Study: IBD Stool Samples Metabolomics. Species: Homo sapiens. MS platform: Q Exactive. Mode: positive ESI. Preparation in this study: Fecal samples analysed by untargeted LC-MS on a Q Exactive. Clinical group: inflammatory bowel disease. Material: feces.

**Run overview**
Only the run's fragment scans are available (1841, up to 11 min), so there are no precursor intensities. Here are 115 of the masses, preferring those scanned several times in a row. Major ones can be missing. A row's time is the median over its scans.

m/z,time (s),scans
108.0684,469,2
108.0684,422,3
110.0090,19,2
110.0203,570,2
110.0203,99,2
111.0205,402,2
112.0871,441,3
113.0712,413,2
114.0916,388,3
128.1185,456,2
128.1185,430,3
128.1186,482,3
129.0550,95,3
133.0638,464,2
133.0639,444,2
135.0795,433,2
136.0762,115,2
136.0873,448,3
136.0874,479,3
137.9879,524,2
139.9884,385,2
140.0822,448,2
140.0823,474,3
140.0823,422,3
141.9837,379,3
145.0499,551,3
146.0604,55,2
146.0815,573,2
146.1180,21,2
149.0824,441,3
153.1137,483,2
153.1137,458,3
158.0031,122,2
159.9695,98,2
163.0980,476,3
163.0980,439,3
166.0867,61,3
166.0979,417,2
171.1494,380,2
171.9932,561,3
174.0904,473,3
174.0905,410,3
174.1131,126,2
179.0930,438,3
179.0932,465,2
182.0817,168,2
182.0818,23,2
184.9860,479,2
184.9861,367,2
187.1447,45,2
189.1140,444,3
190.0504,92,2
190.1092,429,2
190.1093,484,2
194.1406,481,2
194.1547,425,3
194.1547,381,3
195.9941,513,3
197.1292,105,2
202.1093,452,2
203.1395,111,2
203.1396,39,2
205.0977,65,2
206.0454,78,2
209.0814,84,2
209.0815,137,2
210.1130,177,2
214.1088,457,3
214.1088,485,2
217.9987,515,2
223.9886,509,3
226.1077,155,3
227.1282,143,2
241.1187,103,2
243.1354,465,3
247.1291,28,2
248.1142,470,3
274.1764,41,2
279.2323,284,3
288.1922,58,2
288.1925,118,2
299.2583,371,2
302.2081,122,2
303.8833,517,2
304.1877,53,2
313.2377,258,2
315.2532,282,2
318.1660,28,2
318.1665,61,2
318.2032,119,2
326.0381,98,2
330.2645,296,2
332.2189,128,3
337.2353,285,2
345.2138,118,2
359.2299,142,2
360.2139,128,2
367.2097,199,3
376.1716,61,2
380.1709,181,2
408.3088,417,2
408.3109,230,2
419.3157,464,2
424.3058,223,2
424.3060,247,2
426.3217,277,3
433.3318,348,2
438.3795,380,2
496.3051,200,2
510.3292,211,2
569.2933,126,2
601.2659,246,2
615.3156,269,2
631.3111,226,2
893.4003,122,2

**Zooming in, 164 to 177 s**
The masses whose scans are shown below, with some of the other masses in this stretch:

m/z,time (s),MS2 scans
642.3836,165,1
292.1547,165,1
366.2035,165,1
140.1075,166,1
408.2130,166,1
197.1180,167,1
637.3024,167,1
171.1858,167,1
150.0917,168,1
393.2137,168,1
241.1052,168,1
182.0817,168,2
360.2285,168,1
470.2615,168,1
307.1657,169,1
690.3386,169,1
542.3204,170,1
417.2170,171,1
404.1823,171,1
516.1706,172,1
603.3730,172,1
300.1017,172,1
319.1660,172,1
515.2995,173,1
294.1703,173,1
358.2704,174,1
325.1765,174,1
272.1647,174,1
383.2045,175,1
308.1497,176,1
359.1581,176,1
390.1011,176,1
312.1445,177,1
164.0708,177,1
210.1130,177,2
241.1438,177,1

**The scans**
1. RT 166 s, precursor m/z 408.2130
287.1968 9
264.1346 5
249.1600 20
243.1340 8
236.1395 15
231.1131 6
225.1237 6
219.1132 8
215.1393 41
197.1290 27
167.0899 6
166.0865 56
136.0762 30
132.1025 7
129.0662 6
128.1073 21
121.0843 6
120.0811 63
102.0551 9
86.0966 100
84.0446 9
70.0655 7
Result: Tentatively Glu-Ile-Phe, CCC(C)C(NC(=O)C(N)CCC(=O)O)C(=O)NC(Cc1ccccc1)C(=O)O or a related isomer (C20H29N3O6, [M+H]+). (p = 0.53). Likely class: Polypeptides.
Annotated peaks: 70.0655: C4H8N+; 84.0446: C4H6NO+; 86.0966: C5H12N+; 102.0551: C4H8NO2+; 120.0811: C8H10N+; 128.1073: C7H14NO+; 129.0662: C5H9N2O2+; 132.1025: C6H14NO2+; 136.0762: C8H10NO+; 166.0865: C9H12NO2+; 197.1290: C10H17N2O2+; 215.1393: C10H19N2O3+; 219.1132: C12H15N2O2+; 225.1237: C11H17N2O3+; 231.1131: C13H15N2O2+; 236.1395: C12H18N3O2+; 243.1340: C11H19N2O4+; 249.1600: C14H21N2O2+; 264.1346: C13H18N3O3+; 287.1968: C14H27N2O4+

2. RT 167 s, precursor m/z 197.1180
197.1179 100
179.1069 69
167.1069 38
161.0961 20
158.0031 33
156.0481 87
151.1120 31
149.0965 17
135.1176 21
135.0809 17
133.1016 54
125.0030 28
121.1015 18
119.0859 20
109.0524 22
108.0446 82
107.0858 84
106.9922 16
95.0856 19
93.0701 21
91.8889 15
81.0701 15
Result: Ion formula probably C11H17O3+. This scan alone may not settle the call. (p = 0.89).
Chance of each structure for C11H16O3 [M+H]+: 0.15 Loliolide, CC1(C)CC(O)CC2(C)OC(=O)C=C12; 0.85 something else
Annotated peaks: 81.0701: C6H9+; 93.0701: C7H9+; 95.0856: C7H11+; 107.0858: C8H11+ loss of C3H6O3; 119.0859: C9H11+ loss of C2H6O3; 121.1015: C9H13+ loss of C2H4O3; 133.1016: C10H13+ loss of CH2O2 + H2O; 135.0809: C9H11O+ loss of C2H6O2; 135.1176: C10H15+ loss of CH2O3; 149.0965: C10H13O+ loss of CH4O2; 151.1120: C10H15O+ loss of CH2O2; 161.0961: C11H13O+ loss of 2 H2O; 167.1069: C10H15O2+ loss of CH2O; 179.1069: C11H15O2+ loss of H2O; 197.1179: precursor

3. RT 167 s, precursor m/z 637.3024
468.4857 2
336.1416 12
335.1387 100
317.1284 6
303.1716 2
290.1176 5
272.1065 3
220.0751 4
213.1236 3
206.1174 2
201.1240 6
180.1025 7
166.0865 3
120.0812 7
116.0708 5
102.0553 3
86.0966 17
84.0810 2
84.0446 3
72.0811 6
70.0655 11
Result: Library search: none. Formula: undetermined. Fragments with one fitting formula: 120.0812 C8H10N+, 86.0966 C5H12N+, 72.0811 C4H10N+, 70.0655 C4H8N+. Possible markers: 86.0966 (leucine or isoleucine immonium).

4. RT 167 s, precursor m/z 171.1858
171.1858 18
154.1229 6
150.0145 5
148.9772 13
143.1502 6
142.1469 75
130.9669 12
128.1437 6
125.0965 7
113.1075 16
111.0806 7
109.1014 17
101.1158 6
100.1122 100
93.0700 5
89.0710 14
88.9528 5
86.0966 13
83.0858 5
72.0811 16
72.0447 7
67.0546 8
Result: C10H23N2+; most likely C10H22N2 as [M+H]+. No structure assigned. (p = 0.87).
Chance of each structure for C10H22N2 [M+H]+: 0.17 N,N,N',N'-tetraethylethene-1,2-diamine, CCN(C=CN(CC)CC)CC; 0.83 something else
Annotated peaks: 67.0546: C5H7+; 72.0811: C4H10N+ loss of C6H13N; 83.0858: C6H11+ loss of C4H12N2; 86.0966: C5H12N+ loss of C5H11N; 93.0700: C7H9+; 100.1122: C6H14N+ loss of C4H9N; 113.1075: C6H13N2+ loss of C4H10; 128.1437: C8H18N+ loss of C2H5N; 171.1858: precursor

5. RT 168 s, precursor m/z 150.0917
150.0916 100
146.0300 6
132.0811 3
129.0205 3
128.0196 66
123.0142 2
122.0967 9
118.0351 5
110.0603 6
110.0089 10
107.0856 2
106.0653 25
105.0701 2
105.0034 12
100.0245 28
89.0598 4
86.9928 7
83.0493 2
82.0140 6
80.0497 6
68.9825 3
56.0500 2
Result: Ion formula probably C9H12NO+. May be an in-source fragment.

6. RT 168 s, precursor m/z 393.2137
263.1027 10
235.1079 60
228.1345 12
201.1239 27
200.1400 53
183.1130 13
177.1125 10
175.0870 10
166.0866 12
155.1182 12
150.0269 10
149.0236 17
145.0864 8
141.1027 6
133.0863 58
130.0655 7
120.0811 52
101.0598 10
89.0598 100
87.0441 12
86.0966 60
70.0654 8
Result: Tentatively Phe-Leu-Asn, CC(C)CC(NC(=O)C(N)Cc1ccccc1)C(=O)NC(CC(N)=O)C(=O)O or a related isomer (C19H28N4O5, [M+H]+). (p = 0.52). Likely class: Polypeptides.
Annotated peaks: 70.0654: C4H8N+; 86.0966: C5H12N+; 87.0441: C4H7O2+; 101.0598: C5H9O2+; 120.0811: C8H10N+; 130.0655: C9H8N+; 141.1027: C7H13N2O+; 145.0864: C7H13O3+; 149.0236: C8H5O3+; 155.1182: C8H15N2O+; 166.0866: C9H12NO2+; 175.0870: C10H11N2O+; 183.1130: C9H15N2O2+; 200.1400: C9H18N3O2+; 201.1239: C9H17N2O3+; 228.1345: C10H18N3O3+; 235.1079: C12H15N2O3+; 263.1027: C13H15N2O4+

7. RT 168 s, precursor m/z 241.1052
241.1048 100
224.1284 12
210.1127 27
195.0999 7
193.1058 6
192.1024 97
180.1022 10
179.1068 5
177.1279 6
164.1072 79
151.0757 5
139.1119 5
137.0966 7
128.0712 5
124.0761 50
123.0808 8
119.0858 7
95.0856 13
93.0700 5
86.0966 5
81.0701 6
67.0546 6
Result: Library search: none. Formula: undetermined. Fragments with one fitting formula: 164.1072 C10H14NO+, 139.1119 C9H15O+, 124.0761 C7H10NO+, 95.0856 C7H11+, 93.0700 C7H9+, 86.0966 C5H12N+, 81.0701 C6H9+, 67.0546 C5H7+.

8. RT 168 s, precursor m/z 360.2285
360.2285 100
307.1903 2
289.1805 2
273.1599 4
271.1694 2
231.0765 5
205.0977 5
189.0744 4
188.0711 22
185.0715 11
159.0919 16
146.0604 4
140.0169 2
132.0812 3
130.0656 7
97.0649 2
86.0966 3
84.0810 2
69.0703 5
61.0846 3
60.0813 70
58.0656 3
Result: C20H30N3O3+; most likely C20H30N3O3 as [M]+. No structure assigned. (p = 0.73). Likely class: Carboxylic acids and derivatives.
Annotated peaks: 58.0656: C3H8N+; 60.0813: C3H10N+; 69.0703: C5H9+; 86.0966: C5H12N+; 130.0656: C9H8N+; 132.0812: C9H10N+; 146.0604: C9H8NO+; 159.0919: C10H11N2+; 185.0715: C11H9N2O+; 188.0711: C11H10NO2+; 205.0977: C11H13N2O2+; 231.0765: C12H11N2O3+; 273.1599: C16H21N2O2+ loss of C4H9NO; 360.2285: precursor

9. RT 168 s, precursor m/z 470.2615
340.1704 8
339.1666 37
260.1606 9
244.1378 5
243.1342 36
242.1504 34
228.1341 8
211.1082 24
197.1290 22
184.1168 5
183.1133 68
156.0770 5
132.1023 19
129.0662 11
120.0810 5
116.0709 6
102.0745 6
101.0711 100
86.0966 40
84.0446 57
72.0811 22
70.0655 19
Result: C21H36N5O7+; most likely C21H35N5O7 as [M+H]+. No structure assigned. (p = 0.96).
Annotated peaks: 70.0655: C4H8N+; 72.0811: C4H10N+; 84.0446: C4H6NO+; 86.0966: C5H12N+; 101.0711: C4H9N2O+; 116.0709: C5H10NO2+; 120.0810: C8H10N+; 129.0662: C5H9N2O2+; 132.1023: C6H14NO2+; 156.0770: C6H10N3O2+; 183.1133: C9H15N2O2+; 197.1290: C10H17N2O2+; 211.1082: C10H15N2O3+; 228.1341: C10H18N3O3+; 242.1504: C11H20N3O3+; 243.1342: C11H19N2O4+; 260.1606: C11H22N3O4+; 339.1666: C15H23N4O5+

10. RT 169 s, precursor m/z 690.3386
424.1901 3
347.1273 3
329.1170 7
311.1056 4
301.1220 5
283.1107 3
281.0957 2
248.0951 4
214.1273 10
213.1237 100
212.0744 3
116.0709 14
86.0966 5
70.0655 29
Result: The ion is C30H52N5O11S+. (p = 0.91).
Annotated peaks: 70.0655: C4H8N+; 86.0966: C5H12N+; 116.0709: C5H10NO2+; 213.1237: C10H17N2O3+

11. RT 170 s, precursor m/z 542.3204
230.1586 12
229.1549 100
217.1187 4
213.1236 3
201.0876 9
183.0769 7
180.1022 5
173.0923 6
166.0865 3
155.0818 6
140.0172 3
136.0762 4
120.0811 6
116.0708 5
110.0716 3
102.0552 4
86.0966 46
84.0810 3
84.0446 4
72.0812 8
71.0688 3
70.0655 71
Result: Ion formula probably C25H44N5O8+. (p = 0.90).
Annotated peaks: 70.0655: C4H8N+; 72.0812: C4H10N+; 86.0966: C5H12N+; 116.0708: C5H10NO2+; 120.0811: C8H10N+; 155.0818: C7H11N2O2+; 173.0923: C7H13N2O3+; 180.1022: C10H14NO2+; 183.0769: C8H11N2O3+; 201.0876: C8H13N2O4+; 229.1549: C11H21N2O3+

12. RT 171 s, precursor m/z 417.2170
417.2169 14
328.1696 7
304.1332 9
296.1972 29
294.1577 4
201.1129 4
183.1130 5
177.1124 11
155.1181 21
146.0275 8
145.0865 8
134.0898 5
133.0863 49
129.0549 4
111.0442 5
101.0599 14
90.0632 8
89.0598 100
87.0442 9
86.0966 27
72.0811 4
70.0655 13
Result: The ion is C18H33N4O5S+. This scan alone may not settle the call. (p = 0.97).
Annotated peaks: 70.0655: C4H8N+; 72.0811: C4H10N+; 86.0966: C5H12N+; 87.0442: C4H7O2+; 101.0599: C5H9O2+; 111.0442: C6H7O2+; 129.0549: C6H9O3+; 145.0865: C7H13O3+; 146.0275: C5H8NO2S+; 155.1181: C8H15N2O+; 183.1130: C9H15N2O2+; 201.1129: C10H17O4+; 296.1972: C15H26N3O3+; 304.1332: C12H22N3O4S+; 328.1696: C15H26N3O3S+ loss of C3H7NO2; 417.2169: precursor

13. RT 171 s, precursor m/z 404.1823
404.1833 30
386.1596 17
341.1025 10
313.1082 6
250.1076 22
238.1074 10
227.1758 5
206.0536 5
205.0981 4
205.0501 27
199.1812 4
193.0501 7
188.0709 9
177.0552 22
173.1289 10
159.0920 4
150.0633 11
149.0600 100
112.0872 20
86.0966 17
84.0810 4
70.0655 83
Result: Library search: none. Tentative formulas, best first: C20H26N3O6+, score 0.74. Top candidate: [M+H]+ of C20H25N3O6. Under C20H26N3O6+: fragment formulas: 313.1082 C18H17O5+, 250.1076 C13H16NO4+, 238.1074 C12H16NO4+, 205.0981 C11H13N2O2+, 205.0501 C11H9O4+, 193.0501 C10H9O4+, 188.0709 C11H10NO2+, 177.0552 C10H9O3+, 173.1289 C8H17N2O2+, 159.0920 C10H11N2+, 149.0600 C9H9O2+, 112.0872 C5H10N3+, 86.0966 C5H12N+, 84.0810 C5H10N+, 70.0655 C4H8N+.

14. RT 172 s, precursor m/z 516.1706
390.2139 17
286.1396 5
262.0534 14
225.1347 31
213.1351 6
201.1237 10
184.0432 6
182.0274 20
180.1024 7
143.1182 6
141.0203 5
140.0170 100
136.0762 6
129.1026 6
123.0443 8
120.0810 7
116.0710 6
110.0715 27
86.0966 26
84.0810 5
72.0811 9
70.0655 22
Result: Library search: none. Tentative formulas, best first: C27H26N5O4S+, score 0.30. Fragments with one fitting formula: 143.1182 C7H15N2O+, 136.0762 C8H10NO+, 129.1026 C6H13N2O+, 123.0443 C7H7O2+, 120.0810 C8H10N+, 116.0710 C5H10NO2+, 110.0715 C5H8N3+, 86.0966 C5H12N+, 84.0810 C5H10N+, 72.0811 C4H10N+, 70.0655 C4H8N+. Possible markers: 110.0715 (histidine immonium), 86.0966 (leucine or isoleucine immonium), 70.0655 (proline immonium).

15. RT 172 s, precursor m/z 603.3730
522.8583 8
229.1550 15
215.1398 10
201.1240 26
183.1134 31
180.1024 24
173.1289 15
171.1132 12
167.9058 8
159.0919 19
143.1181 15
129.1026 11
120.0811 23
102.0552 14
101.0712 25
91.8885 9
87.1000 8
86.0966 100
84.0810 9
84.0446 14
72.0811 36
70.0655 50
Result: C27H51N6O9+; most likely C27H50N6O9 as [M+H]+. No structure assigned. This scan alone may not settle the call. (p = 0.88).
Annotated peaks: 70.0655: C4H8N+; 72.0811: C4H10N+; 84.0446: C4H6NO+; 84.0810: C5H10N+; 86.0966: C5H12N+; 101.0712: C4H9N2O+; 102.0552: C4H8NO2+; 120.0811: C8H10N+; 129.1026: C6H13N2O+; 143.1181: C7H15N2O+; 159.0919: C10H11N2+; 171.1132: C8H15N2O2+; 173.1289: C8H17N2O2+; 180.1024: C10H14NO2+; 183.1134: C9H15N2O2+; 201.1240: C9H17N2O3+; 215.1398: C10H19N2O3+; 229.1550: C11H21N2O3+

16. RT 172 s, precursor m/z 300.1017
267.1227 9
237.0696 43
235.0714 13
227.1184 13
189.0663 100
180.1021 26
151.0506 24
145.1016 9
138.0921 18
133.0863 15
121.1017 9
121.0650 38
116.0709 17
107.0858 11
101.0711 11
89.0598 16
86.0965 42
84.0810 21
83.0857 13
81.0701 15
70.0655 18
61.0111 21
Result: Ion formula probably C12H18N3O4S+. (p = 0.81).
Annotated peaks: 61.0111: C2H5S+; 70.0655: C4H8N+; 81.0701: C6H9+; 83.0857: C6H11+; 84.0810: C5H10N+; 86.0965: C5H12N+; 89.0598: C4H9O2+; 101.0711: C4H9N2O+; 107.0858: C8H11+; 116.0709: C5H10NO2+; 121.0650: C8H9O+; 121.1017: C9H13+; 133.0863: C6H13O3+; 138.0921: C8H12NO+; 145.1016: C11H13+; 151.0506: C7H7N2O2+; 180.1021: C10H14NO2+; 189.0663: C10H9N2O2+; 235.0714: C11H11N2O4+; 237.0696: C11H13N2O2S+ loss of CH5NO2

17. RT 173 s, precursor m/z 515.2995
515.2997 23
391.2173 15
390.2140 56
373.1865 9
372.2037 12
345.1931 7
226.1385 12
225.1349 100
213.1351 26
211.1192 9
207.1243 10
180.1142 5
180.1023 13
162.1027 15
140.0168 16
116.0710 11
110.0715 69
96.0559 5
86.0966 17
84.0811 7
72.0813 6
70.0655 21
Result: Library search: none. Formula: undetermined. Fragments with one fitting formula: 162.1027 C9H12N3+, 116.0710 C5H10NO2+, 110.0715 C5H8N3+, 96.0559 C4H6N3+, 86.0966 C5H12N+, 84.0811 C5H10N+, 72.0813 C4H10N+, 70.0655 C4H8N+. Possible markers: 110.0715 (histidine immonium), 86.0966 (leucine or isoleucine immonium), 70.0655 (proline immonium).

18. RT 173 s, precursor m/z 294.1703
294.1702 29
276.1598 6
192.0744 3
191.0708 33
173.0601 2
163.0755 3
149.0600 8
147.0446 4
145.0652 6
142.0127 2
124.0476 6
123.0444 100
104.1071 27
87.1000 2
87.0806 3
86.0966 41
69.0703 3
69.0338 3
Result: The ion is C16H24NO4+. (p = 0.99). Likely class: Phenols.
Annotated peaks: 86.0966: C5H12N+; 104.1071: C5H14NO+; 123.0444: C7H7O2+; 145.0652: C10H9O+; 149.0600: C9H9O2+; 191.0708: C11H11O3+; 276.1598: C16H22NO3+ loss of H2O; 294.1702: precursor

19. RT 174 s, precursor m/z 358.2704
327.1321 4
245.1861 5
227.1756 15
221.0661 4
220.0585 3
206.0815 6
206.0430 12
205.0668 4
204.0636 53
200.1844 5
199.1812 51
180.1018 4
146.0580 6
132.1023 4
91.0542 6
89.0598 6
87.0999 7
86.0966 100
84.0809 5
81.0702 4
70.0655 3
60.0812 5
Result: Tentatively Leu-Leu-Ile, CCC(C)C(NC(=O)C(CC(C)C)NC(=O)C(N)CC(C)C)C(=O)O or a related isomer (C18H35N3O4, [M+H]+). (p = 0.51).
Annotated peaks: 60.0812: C3H10N+; 84.0809: C5H10N+; 86.0966: C5H12N+; 91.0542: C7H7+; 132.1023: C6H14NO2+; 199.1812: C11H23N2O+; 227.1756: C12H23N2O2+; 245.1861: C12H25N2O3+

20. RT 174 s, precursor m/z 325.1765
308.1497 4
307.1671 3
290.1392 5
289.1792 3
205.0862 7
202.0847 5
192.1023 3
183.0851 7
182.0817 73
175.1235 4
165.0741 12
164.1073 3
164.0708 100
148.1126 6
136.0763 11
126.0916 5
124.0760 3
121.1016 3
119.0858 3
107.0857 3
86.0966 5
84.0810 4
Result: Ion formula probably C16H25N2O5+. This ion alone may not settle the call. (p = 0.66).
Annotated peaks: 86.0966: C5H12N+; 126.0916: C7H12NO+; 136.0763: C8H10NO+; 148.1126: C10H14N+; 164.0708: C9H10NO2+; 182.0817: C9H12NO3+; 205.0862: C12H13O3+; 290.1392: C16H20NO4+ loss of H2O + NH3

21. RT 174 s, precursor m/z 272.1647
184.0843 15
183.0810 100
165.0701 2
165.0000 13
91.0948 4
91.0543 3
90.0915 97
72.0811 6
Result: C17H22NO2+; most likely C17H21NO2 as [M+H]+. No structure assigned. (p = 0.95). Likely class: Benzene and substituted derivatives.
Chance of each structure for C17H21NO2 [M+H]+: 0.17 CN(C)CCOC(c1ccccc1)c1ccccc1O (in silico); 0.83 something else
Annotated peaks: 72.0811: C4H10N+; 90.0915: C4H12NO+; 183.0810: C13H11O+ loss of C4H11NO

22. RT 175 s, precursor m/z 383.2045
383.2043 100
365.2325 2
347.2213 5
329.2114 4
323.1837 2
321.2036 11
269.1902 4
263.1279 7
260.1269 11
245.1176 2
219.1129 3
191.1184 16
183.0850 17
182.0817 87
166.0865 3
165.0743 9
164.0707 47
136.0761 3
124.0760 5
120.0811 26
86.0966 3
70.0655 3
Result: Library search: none. Formula: undetermined. Fragments with one fitting formula: 124.0760 C7H10NO+, 120.0811 C8H10N+. Possible markers: 120.0811 (phenylalanine immonium).

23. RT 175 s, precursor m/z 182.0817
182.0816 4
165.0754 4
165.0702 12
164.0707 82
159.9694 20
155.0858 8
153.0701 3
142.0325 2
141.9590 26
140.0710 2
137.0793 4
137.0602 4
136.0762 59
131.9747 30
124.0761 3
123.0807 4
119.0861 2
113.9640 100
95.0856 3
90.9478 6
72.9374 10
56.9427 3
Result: Ion formula probably C9H12NO3+. Much of the strong signal is not assigned to this ion.

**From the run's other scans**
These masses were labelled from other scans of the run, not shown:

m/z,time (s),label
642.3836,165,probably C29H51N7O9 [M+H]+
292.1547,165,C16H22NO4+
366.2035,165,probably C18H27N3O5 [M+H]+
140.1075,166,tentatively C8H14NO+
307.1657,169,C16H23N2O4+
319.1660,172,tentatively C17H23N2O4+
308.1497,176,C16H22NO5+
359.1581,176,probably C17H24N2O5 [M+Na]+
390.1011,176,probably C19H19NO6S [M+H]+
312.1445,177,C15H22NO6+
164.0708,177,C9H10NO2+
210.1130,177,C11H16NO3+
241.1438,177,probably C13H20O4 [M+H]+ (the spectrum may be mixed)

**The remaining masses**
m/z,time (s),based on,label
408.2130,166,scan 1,"tentatively Glu-Ile-Phe or an isomer, C20H29N3O6 [M+H]+"
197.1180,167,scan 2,tentatively C11H17O3+
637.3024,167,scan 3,unassigned
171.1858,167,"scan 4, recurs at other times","probably C10H22N2 [M+H]+ (perhaps background, or a peak's tail)"
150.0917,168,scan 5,tentatively C9H12NO+
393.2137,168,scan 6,"tentatively Phe-Leu-Asn or an isomer, C19H28N4O5 [M+H]+"
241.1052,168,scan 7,unassigned
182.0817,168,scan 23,tentatively C9H12NO3+ (the spectrum may be mixed)
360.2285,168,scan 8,probably C20H30N3O3 [M]+
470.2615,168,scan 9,probably C21H35N5O7 [M+H]+
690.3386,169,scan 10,C30H52N5O11S+
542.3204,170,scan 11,tentatively C25H44N5O8+
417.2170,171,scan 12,probably C18H33N4O5S+
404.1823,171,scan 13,unassigned
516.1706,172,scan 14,unassigned
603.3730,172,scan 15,probably C27H50N6O9 [M+H]+
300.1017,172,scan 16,tentatively C12H18N3O4S+
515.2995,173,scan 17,unassigned
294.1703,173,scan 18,C16H24NO4+
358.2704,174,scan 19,"tentatively Leu-Leu-Ile or an isomer, C18H35N3O4 [M+H]+"
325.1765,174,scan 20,tentatively C16H25N2O5+
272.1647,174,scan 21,probably C17H21NO2 [M+H]+
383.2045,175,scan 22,unassigned